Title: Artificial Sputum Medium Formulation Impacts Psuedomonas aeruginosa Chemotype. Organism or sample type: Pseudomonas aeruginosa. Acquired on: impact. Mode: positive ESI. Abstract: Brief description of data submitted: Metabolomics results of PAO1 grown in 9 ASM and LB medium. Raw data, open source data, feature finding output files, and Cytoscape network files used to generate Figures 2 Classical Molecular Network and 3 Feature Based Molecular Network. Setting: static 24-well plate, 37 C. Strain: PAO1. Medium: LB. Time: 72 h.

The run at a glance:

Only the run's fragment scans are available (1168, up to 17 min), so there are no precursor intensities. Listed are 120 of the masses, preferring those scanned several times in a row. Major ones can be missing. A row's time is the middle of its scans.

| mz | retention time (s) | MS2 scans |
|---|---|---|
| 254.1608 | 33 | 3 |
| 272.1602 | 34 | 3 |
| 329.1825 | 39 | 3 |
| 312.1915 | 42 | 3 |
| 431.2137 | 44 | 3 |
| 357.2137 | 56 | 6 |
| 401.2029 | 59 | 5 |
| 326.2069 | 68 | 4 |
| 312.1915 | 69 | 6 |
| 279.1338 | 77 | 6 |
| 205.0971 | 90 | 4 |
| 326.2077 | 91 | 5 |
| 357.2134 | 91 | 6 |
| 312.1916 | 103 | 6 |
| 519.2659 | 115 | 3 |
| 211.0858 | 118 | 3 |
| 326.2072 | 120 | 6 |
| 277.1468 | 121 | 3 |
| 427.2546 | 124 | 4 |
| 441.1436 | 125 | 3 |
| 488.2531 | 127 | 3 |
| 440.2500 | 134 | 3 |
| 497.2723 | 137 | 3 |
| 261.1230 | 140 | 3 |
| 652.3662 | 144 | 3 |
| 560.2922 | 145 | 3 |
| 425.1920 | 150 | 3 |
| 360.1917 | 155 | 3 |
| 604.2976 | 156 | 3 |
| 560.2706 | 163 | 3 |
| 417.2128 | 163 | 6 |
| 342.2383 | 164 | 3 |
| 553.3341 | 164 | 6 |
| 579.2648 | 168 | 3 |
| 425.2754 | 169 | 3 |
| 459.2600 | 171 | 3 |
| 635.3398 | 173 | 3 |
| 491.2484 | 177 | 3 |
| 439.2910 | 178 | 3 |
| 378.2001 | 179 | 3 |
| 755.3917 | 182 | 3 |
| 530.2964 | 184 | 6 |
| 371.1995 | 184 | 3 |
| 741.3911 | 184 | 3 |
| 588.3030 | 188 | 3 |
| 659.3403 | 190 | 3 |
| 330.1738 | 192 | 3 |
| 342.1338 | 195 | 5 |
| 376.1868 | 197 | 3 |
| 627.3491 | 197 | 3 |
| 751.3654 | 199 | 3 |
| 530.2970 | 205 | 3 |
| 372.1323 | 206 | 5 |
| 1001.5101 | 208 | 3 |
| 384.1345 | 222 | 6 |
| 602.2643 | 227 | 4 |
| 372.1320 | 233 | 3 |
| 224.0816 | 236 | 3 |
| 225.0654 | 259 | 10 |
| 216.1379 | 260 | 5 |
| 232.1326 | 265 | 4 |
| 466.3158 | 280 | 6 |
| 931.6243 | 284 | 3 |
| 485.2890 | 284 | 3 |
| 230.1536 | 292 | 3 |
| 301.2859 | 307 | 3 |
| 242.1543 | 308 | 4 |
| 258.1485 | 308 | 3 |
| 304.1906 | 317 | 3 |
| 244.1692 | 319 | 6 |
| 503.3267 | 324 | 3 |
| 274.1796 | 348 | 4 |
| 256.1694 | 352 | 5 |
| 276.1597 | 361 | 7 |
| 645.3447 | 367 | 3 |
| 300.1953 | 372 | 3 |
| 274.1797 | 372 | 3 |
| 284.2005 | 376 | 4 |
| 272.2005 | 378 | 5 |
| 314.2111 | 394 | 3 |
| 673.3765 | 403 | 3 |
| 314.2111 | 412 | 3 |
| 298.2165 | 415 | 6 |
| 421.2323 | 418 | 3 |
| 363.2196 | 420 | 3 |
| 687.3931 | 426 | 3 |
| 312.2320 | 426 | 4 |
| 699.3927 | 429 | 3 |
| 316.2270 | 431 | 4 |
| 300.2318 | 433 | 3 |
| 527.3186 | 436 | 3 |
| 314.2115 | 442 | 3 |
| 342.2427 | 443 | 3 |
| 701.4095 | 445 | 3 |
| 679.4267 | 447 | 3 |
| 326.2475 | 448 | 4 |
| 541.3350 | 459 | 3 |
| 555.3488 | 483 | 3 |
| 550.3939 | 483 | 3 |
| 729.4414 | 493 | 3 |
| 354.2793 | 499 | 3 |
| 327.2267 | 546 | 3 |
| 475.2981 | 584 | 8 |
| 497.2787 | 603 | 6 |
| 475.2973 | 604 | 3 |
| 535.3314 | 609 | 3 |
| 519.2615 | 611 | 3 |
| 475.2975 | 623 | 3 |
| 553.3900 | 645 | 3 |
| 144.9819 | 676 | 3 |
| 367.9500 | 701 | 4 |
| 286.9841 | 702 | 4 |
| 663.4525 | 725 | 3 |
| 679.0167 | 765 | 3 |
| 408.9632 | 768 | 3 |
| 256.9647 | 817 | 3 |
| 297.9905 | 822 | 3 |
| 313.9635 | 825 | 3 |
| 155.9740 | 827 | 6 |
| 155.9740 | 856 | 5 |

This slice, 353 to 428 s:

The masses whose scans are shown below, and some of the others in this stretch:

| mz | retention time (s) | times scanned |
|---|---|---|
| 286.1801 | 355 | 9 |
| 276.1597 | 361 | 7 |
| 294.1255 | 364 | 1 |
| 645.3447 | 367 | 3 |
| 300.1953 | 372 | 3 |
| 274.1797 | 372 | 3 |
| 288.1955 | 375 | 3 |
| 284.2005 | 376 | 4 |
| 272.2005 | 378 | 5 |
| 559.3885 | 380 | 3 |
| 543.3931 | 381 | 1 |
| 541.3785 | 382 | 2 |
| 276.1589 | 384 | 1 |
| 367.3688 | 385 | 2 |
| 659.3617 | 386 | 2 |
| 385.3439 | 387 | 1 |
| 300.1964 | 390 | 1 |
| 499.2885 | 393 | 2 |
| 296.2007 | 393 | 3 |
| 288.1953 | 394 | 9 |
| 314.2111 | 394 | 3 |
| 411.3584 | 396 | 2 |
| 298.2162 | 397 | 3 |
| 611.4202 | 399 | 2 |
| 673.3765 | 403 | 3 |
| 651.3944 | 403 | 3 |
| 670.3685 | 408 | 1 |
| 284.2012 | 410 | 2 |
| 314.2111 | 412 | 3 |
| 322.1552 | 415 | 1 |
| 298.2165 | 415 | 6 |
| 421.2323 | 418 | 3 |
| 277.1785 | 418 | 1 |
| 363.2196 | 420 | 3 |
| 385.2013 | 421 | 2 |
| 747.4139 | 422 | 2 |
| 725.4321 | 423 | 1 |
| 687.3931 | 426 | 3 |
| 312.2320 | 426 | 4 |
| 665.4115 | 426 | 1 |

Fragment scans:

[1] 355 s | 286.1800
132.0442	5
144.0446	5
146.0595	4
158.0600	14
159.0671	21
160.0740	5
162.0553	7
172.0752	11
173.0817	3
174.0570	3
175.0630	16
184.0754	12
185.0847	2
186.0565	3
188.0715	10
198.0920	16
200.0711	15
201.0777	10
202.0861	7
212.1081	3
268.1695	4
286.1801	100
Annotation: Level 2: C18H23NO2 | [M+H]+ | c1cccc2c1c(O)c(C)c(CC=CCCCCC)[n+]2[O-].
Fragment ions: 132.0442 C8H6NO+; 144.0446 C9H6NO+; 146.0595 C9H8NO+; 158.0600 C10H8NO+; 159.0671 C10H9NO+•; 162.0553 C9H8NO2+; 172.0752 C11H10NO+; 175.0630 C10H9NO2+•; 184.0754 C12H10NO+; 202.0861 C12H12NO2+ loss of C6H12; 268.1695 C18H22NO+ loss of H2O; 286.1801 precursor

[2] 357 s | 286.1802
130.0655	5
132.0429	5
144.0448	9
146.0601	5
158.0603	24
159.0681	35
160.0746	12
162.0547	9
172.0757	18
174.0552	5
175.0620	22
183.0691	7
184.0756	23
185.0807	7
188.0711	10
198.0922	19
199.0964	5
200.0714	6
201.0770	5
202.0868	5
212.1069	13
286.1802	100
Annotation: [M+H]+ of C18H23NO2; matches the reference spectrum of CCCCCC=CCc1c(C)c(O)c2ccccc2[n+]1[O-].
Fragment ions: 130.0655 C9H8N+; 144.0448 C9H6NO+; 146.0601 C9H8NO+; 158.0603 C10H8NO+; 159.0681 C10H9NO+•; 160.0746 C10H10NO+; 162.0547 C9H8NO2+; 172.0757 C11H10NO+; 174.0552 C10H8NO2+ (*c1c(C)c(O)c2ccccc2[n+]1[O-]); 175.0620 C10H9NO2+•; 184.0756 C12H10NO+; 188.0711 C11H10NO2+ (*Cc1c(C)c(O)c2ccccc2[n+]1[O-]); 202.0868 C12H12NO2+ loss of C6H12; 212.1069 C14H14NO+ loss of C4H10O; 286.1802 precursor

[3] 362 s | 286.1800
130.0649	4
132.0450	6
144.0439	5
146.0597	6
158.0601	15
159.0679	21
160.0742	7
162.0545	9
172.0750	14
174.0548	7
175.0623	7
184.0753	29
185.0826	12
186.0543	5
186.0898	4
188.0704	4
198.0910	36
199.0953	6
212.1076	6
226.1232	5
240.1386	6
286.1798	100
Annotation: C18H23NO2, [M+H]+, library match (level 2). SMILES CCCCCC=CCc1c(C)c(O)c2ccccc2[n+]1[O-] Regioisomers cannot be ruled out by MS2.
Fragment ions: 130.0649 C9H8N+; 132.0450 C8H6NO+; 144.0439 C9H6NO+; 146.0597 C9H8NO+; 158.0601 C10H8NO+; 159.0679 C10H9NO+•; 162.0545 C9H8NO2+; 172.0750 C11H10NO+; 174.0548 C10H8NO2+ (*c1c(C)c(O)c2ccccc2[n+]1[O-]); 175.0623 C10H9NO2+•; 184.0753 C12H10NO+; 185.0826 C12H11NO+•; 186.0543 C11H8NO2+; 188.0704 C11H10NO2+ (*Cc1c(C)c(O)c2ccccc2[n+]1[O-]); 198.0910 C13H12NO+ loss of C5H12O; 240.1386 C16H18NO+ loss of C2H6O; 286.1798 precursor

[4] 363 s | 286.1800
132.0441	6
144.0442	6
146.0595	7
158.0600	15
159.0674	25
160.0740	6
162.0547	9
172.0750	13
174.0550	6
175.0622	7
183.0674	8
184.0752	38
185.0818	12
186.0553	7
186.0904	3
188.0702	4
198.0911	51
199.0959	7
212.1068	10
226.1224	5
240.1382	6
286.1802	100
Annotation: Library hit: CCCCCC=CCc1c(C)c(O)c2ccccc2[n+]1[O-]; C18H23NO2; [M+H]+.
Fragment ions: 132.0441 C8H6NO+; 144.0442 C9H6NO+; 146.0595 C9H8NO+; 158.0600 C10H8NO+; 159.0674 C10H9NO+•; 162.0547 C9H8NO2+; 172.0750 C11H10NO+; 174.0550 C10H8NO2+ (*c1c(C)c(O)c2ccccc2[n+]1[O-]); 175.0622 C10H9NO2+•; 183.0674 C12H9NO+•; 184.0752 C12H10NO+; 186.0553 C11H8NO2+; 186.0904 C12H12NO+; 188.0702 C11H10NO2+ (*Cc1c(C)c(O)c2ccccc2[n+]1[O-]); 198.0911 C13H12NO+ loss of C5H12O; 212.1068 C14H14NO+ loss of C4H10O; 226.1224 C15H16NO+ loss of C3H8O; 240.1382 C16H18NO+ loss of C2H6O; 286.1802 precursor

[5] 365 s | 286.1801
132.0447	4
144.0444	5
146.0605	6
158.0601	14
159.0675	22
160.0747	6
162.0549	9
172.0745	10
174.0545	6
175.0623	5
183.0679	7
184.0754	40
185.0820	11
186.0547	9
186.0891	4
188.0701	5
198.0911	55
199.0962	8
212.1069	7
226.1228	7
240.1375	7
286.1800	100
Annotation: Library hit: CCCCCC=CCc1c(C)c(O)c2ccccc2[n+]1[O-]; C18H23NO2; [M+H]+.
Fragment ions: 132.0447 C8H6NO+; 144.0444 C9H6NO+; 146.0605 C9H8NO+; 158.0601 C10H8NO+; 159.0675 C10H9NO+•; 160.0747 C10H10NO+; 162.0549 C9H8NO2+; 172.0745 C11H10NO+; 174.0545 C10H8NO2+ (*c1c(C)c(O)c2ccccc2[n+]1[O-]); 183.0679 C12H9NO+•; 184.0754 C12H10NO+; 186.0547 C11H8NO2+; 188.0701 C11H10NO2+ (*Cc1c(C)c(O)c2ccccc2[n+]1[O-]); 198.0911 C13H12NO+ loss of C5H12O; 212.1069 C14H14NO+ loss of C4H10O; 226.1228 C15H16NO+ loss of C3H8O; 240.1375 C16H18NO+ loss of C2H6O; 286.1800 precursor

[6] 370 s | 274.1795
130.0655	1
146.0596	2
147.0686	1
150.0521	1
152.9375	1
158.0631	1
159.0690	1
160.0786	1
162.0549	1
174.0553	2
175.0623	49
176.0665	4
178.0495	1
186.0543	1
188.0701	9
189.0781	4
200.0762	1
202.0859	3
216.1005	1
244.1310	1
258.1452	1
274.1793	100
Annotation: Likely formula C17H23NO2 ([M+H]+, ion C17H24NO2+). Class: Quinolines and derivatives.
Ranked candidates for C17H23NO2 [M+H]+: 3-hydroxy-2-octyl-1H-quinolin-4-one, CCCCCCCCc1nc2ccccc2c(O)c1O (in silico) 0.10; CCCCCCCc1[nH]c2ccccc2c(=O)c1OC (in silico) 0.03; none of these 0.87
Fragment ions: 146.0596 C9H8NO+; 175.0623 C10H9NO2+•; 188.0701 C11H10NO2+ loss of C6H14; 202.0859 C12H12NO2+ loss of C5H12; 274.1793 precursor

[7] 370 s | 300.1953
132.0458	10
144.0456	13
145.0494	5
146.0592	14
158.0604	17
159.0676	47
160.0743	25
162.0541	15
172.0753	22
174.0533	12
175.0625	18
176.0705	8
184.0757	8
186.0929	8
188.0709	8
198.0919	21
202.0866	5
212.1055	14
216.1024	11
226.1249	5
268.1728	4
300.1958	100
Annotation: Likely formula C19H25NO2 ([M+H]+, ion C19H26NO2+). Class: Quinolines and derivatives.
Ranked candidates for C19H25NO2 [M+H]+: 1-hydroxy-3-methyl-2-[(E)-non-2-enyl]quinolin-4-one, CCCCCCC=CCc1c(C)c(=O)c2ccccc2n1O 0.15; CCCCCCCCC=Cc1cc(=O)c2ccccc2n1O (in silico) 0.07; none of these 0.78
Fragment ions: 146.0592 C9H8NO+; 158.0604 C10H8NO+; 159.0676 C10H9NO+•; 162.0541 C9H8NO2+; 172.0753 C11H10NO+; 175.0625 C10H9NO2+•; 176.0705 C10H10NO2+; 184.0757 C12H10NO+; 188.0709 C11H10NO2+; 198.0919 C13H12NO+; 202.0866 C12H12NO2+ loss of C7H14; 216.1024 C13H14NO2+ loss of C6H12; 300.1958 precursor

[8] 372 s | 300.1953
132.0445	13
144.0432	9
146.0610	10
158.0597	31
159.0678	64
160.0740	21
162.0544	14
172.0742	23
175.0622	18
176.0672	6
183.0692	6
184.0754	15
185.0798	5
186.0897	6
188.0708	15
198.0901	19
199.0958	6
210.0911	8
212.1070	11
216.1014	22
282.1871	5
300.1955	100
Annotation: Likely formula C19H25NO2 ([M+H]+, ion C19H26NO2+). Class: Quinolines and derivatives.
Ranked candidates for C19H25NO2 [M+H]+: 1-hydroxy-3-methyl-2-[(E)-non-2-enyl]quinolin-4-one, CCCCCCC=CCc1c(C)c(=O)c2ccccc2n1O 0.15; CCCCCCCCC=Cc1cc(=O)c2ccccc2n1O (in silico) 0.07; none of these 0.78
Fragment ions: 132.0445 C8H6NO+; 144.0432 C9H6NO+; 158.0597 C10H8NO+; 159.0678 C10H9NO+•; 162.0544 C9H8NO2+; 175.0622 C10H9NO2+•; 184.0754 C12H10NO+; 188.0708 C11H10NO2+; 198.0901 C13H12NO+; 212.1070 C14H14NO+ loss of C5H12O; 216.1014 C13H14NO2+ loss of C6H12; 300.1955 precursor

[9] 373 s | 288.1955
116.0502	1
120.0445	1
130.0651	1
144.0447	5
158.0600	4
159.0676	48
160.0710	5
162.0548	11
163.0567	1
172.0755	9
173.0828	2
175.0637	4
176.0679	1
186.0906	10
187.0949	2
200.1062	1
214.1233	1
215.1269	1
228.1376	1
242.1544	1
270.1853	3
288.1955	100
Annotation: Level 3: related to the [M+H]+ ion of a known compound, CCCCCCCCCc1c(C)c(O)c2ccccc2[n+]1[O-], with -CH2 (-14.0157 Da). That gives C18H25NO2 ([M+H]+). Most simply one CH2 fewer (demethylated form or lower homolog), position undetermined. The scaffold is a hypothesis.
Fragment ions: 116.0502 C8H6N+; 120.0445 C7H6NO+; 130.0651 C9H8N+; 144.0447 C9H6NO+; 158.0600 C10H8NO+; 159.0676 C10H9NO+•; 162.0548 C9H8NO2+; 172.0755 C11H10NO+; 186.0906 C12H12NO+; 200.1062 C13H14NO+ loss of C5H12O; 228.1376 C15H18NO+ loss of C3H8O; 242.1544 C16H20NO+ loss of C2H6O; 270.1853 C18H24NO+ loss of H2O; 288.1955 precursor

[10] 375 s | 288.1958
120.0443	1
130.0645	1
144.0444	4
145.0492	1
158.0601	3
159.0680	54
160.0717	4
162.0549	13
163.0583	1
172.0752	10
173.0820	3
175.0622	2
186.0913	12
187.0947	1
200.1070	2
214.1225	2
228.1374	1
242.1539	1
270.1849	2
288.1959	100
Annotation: The ion is C18H26NO2+. Class: Quinolines and derivatives.
Fragment ions: 144.0444 C9H6NO+; 158.0601 C10H8NO+; 159.0680 C10H9NO+•; 162.0549 C9H8NO2+; 172.0752 C11H10NO+; 186.0913 C12H12NO+; 270.1849 C18H24NO+ loss of H2O; 288.1959 precursor

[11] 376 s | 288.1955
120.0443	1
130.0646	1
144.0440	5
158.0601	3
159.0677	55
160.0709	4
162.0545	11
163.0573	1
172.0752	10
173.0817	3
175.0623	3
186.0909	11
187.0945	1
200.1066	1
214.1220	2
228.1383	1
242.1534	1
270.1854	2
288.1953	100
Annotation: The ion is C18H26NO2+. Class: Quinolines and derivatives.
Fragment ions: 144.0440 C9H6NO+; 158.0601 C10H8NO+; 159.0677 C10H9NO+•; 162.0545 C9H8NO2+; 172.0752 C11H10NO+; 186.0909 C12H12NO+; 288.1953 precursor

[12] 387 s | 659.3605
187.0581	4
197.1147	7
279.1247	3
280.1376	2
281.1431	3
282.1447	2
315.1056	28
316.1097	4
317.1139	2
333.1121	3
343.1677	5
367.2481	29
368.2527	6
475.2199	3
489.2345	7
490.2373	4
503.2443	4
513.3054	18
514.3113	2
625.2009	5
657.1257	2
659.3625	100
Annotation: Likely formula C31H56O13 ([M+Na]+, ion C31H56NaO13+).
Ranked candidates for C31H56O13 [M+Na]+: CCCCCCCC(CC(=O)O)OC(=O)CC(CCCCCC)OC1OC(C)C(O)C(O)C1OC1OC(C)C(O)C(O)C1O (in silico) 0.10; CCCCCCCC(CC(=O)OC(CCCCCC)CC(=O)O)OC1OC(C)C(O)C(O)C1OC1OC(C)C(O)C(O)C1O (in silico) 0.03; none of these 0.87
Fragment ions: 187.0581 C6H12NaO5+; 197.1147 C9H18NaO3+; 333.1121 C21H17O4+; 343.1677 C24H23O2+; 367.2481 C21H35O5+; 503.2443 C22H40NaO11+; 513.3054 C27H45O9+; 659.3625 precursor

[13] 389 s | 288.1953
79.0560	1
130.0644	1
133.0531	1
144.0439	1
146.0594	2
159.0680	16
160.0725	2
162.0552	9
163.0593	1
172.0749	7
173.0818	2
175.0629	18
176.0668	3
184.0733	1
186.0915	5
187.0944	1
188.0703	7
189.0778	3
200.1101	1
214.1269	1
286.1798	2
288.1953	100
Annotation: The ion is C18H26NO2+.
Fragment ions: 130.0644 C9H8N+; 144.0439 C9H6NO+; 146.0594 C9H8NO+; 159.0680 C10H9NO+•; 162.0552 C9H8NO2+; 172.0749 C11H10NO+; 175.0629 C10H9NO2+•; 186.0915 C12H12NO+; 188.0703 C11H10NO2+; 189.0778 C11H11NO2+•; 288.1953 precursor

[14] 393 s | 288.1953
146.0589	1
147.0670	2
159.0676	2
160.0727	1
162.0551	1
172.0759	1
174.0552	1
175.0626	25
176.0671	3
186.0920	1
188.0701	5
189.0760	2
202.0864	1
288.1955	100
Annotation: The ion is C18H26NO2+. Class: Quinolines and derivatives.
Fragment ions: 146.0589 C9H8NO+; 162.0551 C9H8NO2+; 175.0626 C10H9NO2+•; 188.0701 C11H10NO2+; 288.1955 precursor

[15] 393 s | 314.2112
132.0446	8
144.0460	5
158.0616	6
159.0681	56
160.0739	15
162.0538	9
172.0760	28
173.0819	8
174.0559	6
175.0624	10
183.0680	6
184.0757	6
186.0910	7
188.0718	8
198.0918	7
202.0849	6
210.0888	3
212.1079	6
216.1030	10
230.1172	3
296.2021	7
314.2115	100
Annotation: Likely formula C20H27NO2 ([M+H]+, ion C20H28NO2+).
Fragment ions: 132.0446 C8H6NO+; 159.0681 C10H9NO+•; 162.0538 C9H8NO2+; 172.0760 C11H10NO+; 175.0624 C10H9NO2+•; 183.0680 C12H9NO+•; 184.0757 C12H10NO+; 186.0910 C12H12NO+; 198.0918 C13H12NO+; 202.0849 C12H12NO2+; 230.1172 C14H16NO2+ loss of C6H12; 314.2115 precursor

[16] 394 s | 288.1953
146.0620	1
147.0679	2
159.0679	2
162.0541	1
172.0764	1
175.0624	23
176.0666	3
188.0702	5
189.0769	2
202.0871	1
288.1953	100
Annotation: The ion is C18H26NO2+. Class: Quinolines and derivatives.
Fragment ions: 175.0624 C10H9NO2+•; 188.0702 C11H10NO2+; 288.1953 precursor

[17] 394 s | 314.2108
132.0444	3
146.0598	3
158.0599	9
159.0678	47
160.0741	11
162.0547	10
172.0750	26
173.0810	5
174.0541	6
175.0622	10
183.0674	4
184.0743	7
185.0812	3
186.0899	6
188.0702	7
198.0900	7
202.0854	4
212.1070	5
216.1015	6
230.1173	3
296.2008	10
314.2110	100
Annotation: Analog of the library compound (CCCCCC=CCc1c(C)c(O)c2ccccc2[n+]1[O-]); mass difference +28.0313, +C2H4. Ion C20H28NO2+, neutral C20H27NO2. The formula is firmer than the structure.
Fragment ions: 132.0444 C8H6NO+; 146.0598 C9H8NO+; 158.0599 C10H8NO+; 159.0678 C10H9NO+•; 162.0547 C9H8NO2+; 172.0750 C11H10NO+; 174.0541 C10H8NO2+; 175.0622 C10H9NO2+•; 188.0702 C11H10NO2+; 198.0900 C13H12NO+; 202.0854 C12H12NO2+; 212.1070 C14H14NO+; 216.1015 C13H14NO2+ loss of C7H14; 230.1173 C14H16NO2+ loss of C6H12; 296.2008 C20H26NO+ loss of H2O; 314.2110 precursor

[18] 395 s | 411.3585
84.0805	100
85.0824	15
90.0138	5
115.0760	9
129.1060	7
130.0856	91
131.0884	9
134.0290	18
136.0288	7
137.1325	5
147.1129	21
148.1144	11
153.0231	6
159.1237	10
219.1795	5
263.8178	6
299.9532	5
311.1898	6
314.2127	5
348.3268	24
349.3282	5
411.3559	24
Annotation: Likely formula C24H46N2O3 ([M+H]+, ion C24H47N2O3+). Class: Carboxylic acids and derivatives.
Fragment ions: 84.0805 C5H10N+; 115.0760 C6H11O2+; 130.0856 C6H12NO2+; 137.1325 C10H17+; 147.1129 C6H15N2O2+; 348.3268 C23H42NO+ loss of CH5NO2; 411.3559 precursor

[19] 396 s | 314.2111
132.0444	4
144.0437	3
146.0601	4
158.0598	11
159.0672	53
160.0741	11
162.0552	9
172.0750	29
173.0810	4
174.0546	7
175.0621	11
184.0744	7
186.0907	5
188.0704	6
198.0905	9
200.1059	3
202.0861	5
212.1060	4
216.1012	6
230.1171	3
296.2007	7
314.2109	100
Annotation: Level 3: related to the [M+H]+ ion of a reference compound, CCCCCC=CCc1c(C)c(O)c2ccccc2[n+]1[O-], with +C2H4 (+28.0313 Da). So [M+H]+ of C20H27NO2. The formula is firmer than the structure.
Fragment ions: 132.0444 C8H6NO+; 144.0437 C9H6NO+; 146.0601 C9H8NO+; 158.0598 C10H8NO+; 159.0672 C10H9NO+•; 162.0552 C9H8NO2+; 172.0750 C11H10NO+; 174.0546 C10H8NO2+; 175.0621 C10H9NO2+•; 186.0907 C12H12NO+; 188.0704 C11H10NO2+; 198.0905 C13H12NO+; 200.1059 C13H14NO+; 202.0861 C12H12NO2+; 212.1060 C14H14NO+; 216.1012 C13H14NO2+ loss of C7H14; 230.1171 C14H16NO2+ loss of C6H12; 296.2007 C20H26NO+ loss of H2O; 314.2109 precursor

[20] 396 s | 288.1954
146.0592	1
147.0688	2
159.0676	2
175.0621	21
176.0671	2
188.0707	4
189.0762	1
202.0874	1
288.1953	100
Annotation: The ion is C18H26NO2+. Class: Quinolines and derivatives.
Fragment ions: 146.0592 C9H8NO+; 175.0621 C10H9NO2+•; 188.0707 C11H10NO2+; 288.1953 precursor

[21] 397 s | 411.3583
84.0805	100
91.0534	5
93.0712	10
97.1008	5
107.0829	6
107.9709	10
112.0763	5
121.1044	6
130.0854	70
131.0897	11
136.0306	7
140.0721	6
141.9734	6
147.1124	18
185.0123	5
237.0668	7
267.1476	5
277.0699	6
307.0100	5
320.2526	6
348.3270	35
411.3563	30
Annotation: Likely formula C24H46N2O3 ([M+H]+, ion C24H47N2O3+). Class: Carboxylic acids and derivatives.
Fragment ions: 84.0805 C5H10N+; 91.0534 C7H7+; 97.1008 C7H13+; 112.0763 C6H10NO+; 130.0854 C6H12NO2+; 147.1124 C6H15N2O2+; 411.3563 precursor

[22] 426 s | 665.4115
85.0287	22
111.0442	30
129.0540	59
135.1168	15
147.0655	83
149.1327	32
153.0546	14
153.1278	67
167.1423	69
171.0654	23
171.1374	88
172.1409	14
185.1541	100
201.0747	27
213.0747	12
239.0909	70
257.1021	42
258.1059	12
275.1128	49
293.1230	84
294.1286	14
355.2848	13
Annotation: Likely formula C33H60O13 ([M+H]+, ion C33H61O13+).
Fragment ions: 85.0287 C4H5O2+; 111.0442 C6H7O2+; 129.0540 C6H9O3+; 135.1168 C10H15+; 147.0655 C6H11O4+; 149.1327 C11H17+; 153.0546 C8H9O3+; 153.1278 C10H17O+; 167.1423 C11H19O+; 171.0654 C8H11O4+; 171.1374 C10H19O2+; 185.1541 C11H21O2+; 201.0747 C9H13O5+; 213.0747 C10H13O5+; 239.0909 C12H15O5+; 257.1021 C12H17O6+; 275.1128 C12H19O7+; 293.1230 C12H21O8+; 355.2848 C21H39O4+

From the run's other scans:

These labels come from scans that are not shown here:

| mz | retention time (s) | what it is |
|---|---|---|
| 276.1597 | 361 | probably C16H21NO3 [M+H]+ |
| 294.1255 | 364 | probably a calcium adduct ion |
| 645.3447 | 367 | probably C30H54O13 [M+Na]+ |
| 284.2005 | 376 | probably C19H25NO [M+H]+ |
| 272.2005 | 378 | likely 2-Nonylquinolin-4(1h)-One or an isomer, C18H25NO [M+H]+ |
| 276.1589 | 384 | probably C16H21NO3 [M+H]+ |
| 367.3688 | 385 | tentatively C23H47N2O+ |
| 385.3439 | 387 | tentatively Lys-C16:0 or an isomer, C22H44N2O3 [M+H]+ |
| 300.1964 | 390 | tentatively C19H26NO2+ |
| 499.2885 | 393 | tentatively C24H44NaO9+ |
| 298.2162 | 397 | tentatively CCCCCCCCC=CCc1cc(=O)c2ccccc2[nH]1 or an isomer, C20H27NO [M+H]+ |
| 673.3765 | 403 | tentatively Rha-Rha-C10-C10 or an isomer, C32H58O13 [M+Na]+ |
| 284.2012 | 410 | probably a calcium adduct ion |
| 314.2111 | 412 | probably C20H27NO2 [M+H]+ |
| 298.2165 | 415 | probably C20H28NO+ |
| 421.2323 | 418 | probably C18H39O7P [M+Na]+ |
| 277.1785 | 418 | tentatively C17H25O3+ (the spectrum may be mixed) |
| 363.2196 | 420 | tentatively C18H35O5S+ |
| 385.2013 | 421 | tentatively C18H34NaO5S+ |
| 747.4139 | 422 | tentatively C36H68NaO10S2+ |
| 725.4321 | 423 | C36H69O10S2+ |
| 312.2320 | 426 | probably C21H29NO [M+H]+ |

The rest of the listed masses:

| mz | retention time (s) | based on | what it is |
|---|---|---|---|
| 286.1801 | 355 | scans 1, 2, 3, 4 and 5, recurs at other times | putatively CCCCCC=CCc1c(C)c(O)c2ccccc2[n+]1[O-], C18H23NO2 [M+H]+ (perhaps background, or a peak's tail) |
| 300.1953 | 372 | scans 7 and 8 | probably C19H25NO2 [M+H]+ |
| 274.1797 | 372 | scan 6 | probably C17H23NO2 [M+H]+ |
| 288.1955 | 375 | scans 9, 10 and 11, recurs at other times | probably C18H25NO2 [M+H]+ (perhaps background, or a peak's tail) |
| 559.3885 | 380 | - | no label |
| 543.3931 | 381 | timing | probably [2M+H]+ of the molecule that gives 272.2005 (likely 2-Nonylquinolin-4(1h)-One or an isomer) |
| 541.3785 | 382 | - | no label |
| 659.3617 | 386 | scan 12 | probably C31H56O13 [M+Na]+ |
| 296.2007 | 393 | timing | probably [M+H-H2O]+ of the molecule that gives 314.2111 (C20H27NO2) |
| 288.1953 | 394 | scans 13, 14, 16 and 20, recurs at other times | C18H26NO2+ (perhaps background, or a peak's tail) |
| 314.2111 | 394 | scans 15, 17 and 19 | probably C20H27NO2 [M+H]+ |
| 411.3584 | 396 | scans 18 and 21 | probably C24H46N2O3 [M+H]+ |
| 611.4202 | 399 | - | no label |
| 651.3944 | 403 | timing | probably [M+H]+ of the molecule that gives 673.3765 (tentatively Rha-Rha-C10-C10 or an isomer) |
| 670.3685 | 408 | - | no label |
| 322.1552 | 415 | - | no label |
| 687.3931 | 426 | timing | probably [M+Na]+ of the molecule that gives 665.4115 (C33H60O13) |
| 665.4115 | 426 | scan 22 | probably C33H60O13 [M+H]+ |

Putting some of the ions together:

- At 378 s, 2 masses probably come from one molecule, likely 2-Nonylquinolin-4(1h)-One or an isomer (C18H25NO): 272.2005 [M+H]+ and 543.3931 [2M+H]+.
- At 394 s, 2 masses probably come from one molecule, C20H27NO2: 314.2111 [M+H]+ and 296.2007 [M+H-H2O]+.
- At 403 s, 2 masses probably come from one molecule, tentatively Rha-Rha-C10-C10 or an isomer (C32H58O13): 673.3765 [M+Na]+ and 651.3944 [M+H]+.
- At 426 s, 2 masses probably come from one molecule, C33H60O13: 665.4115 [M+H]+ and 687.3931 [M+Na]+.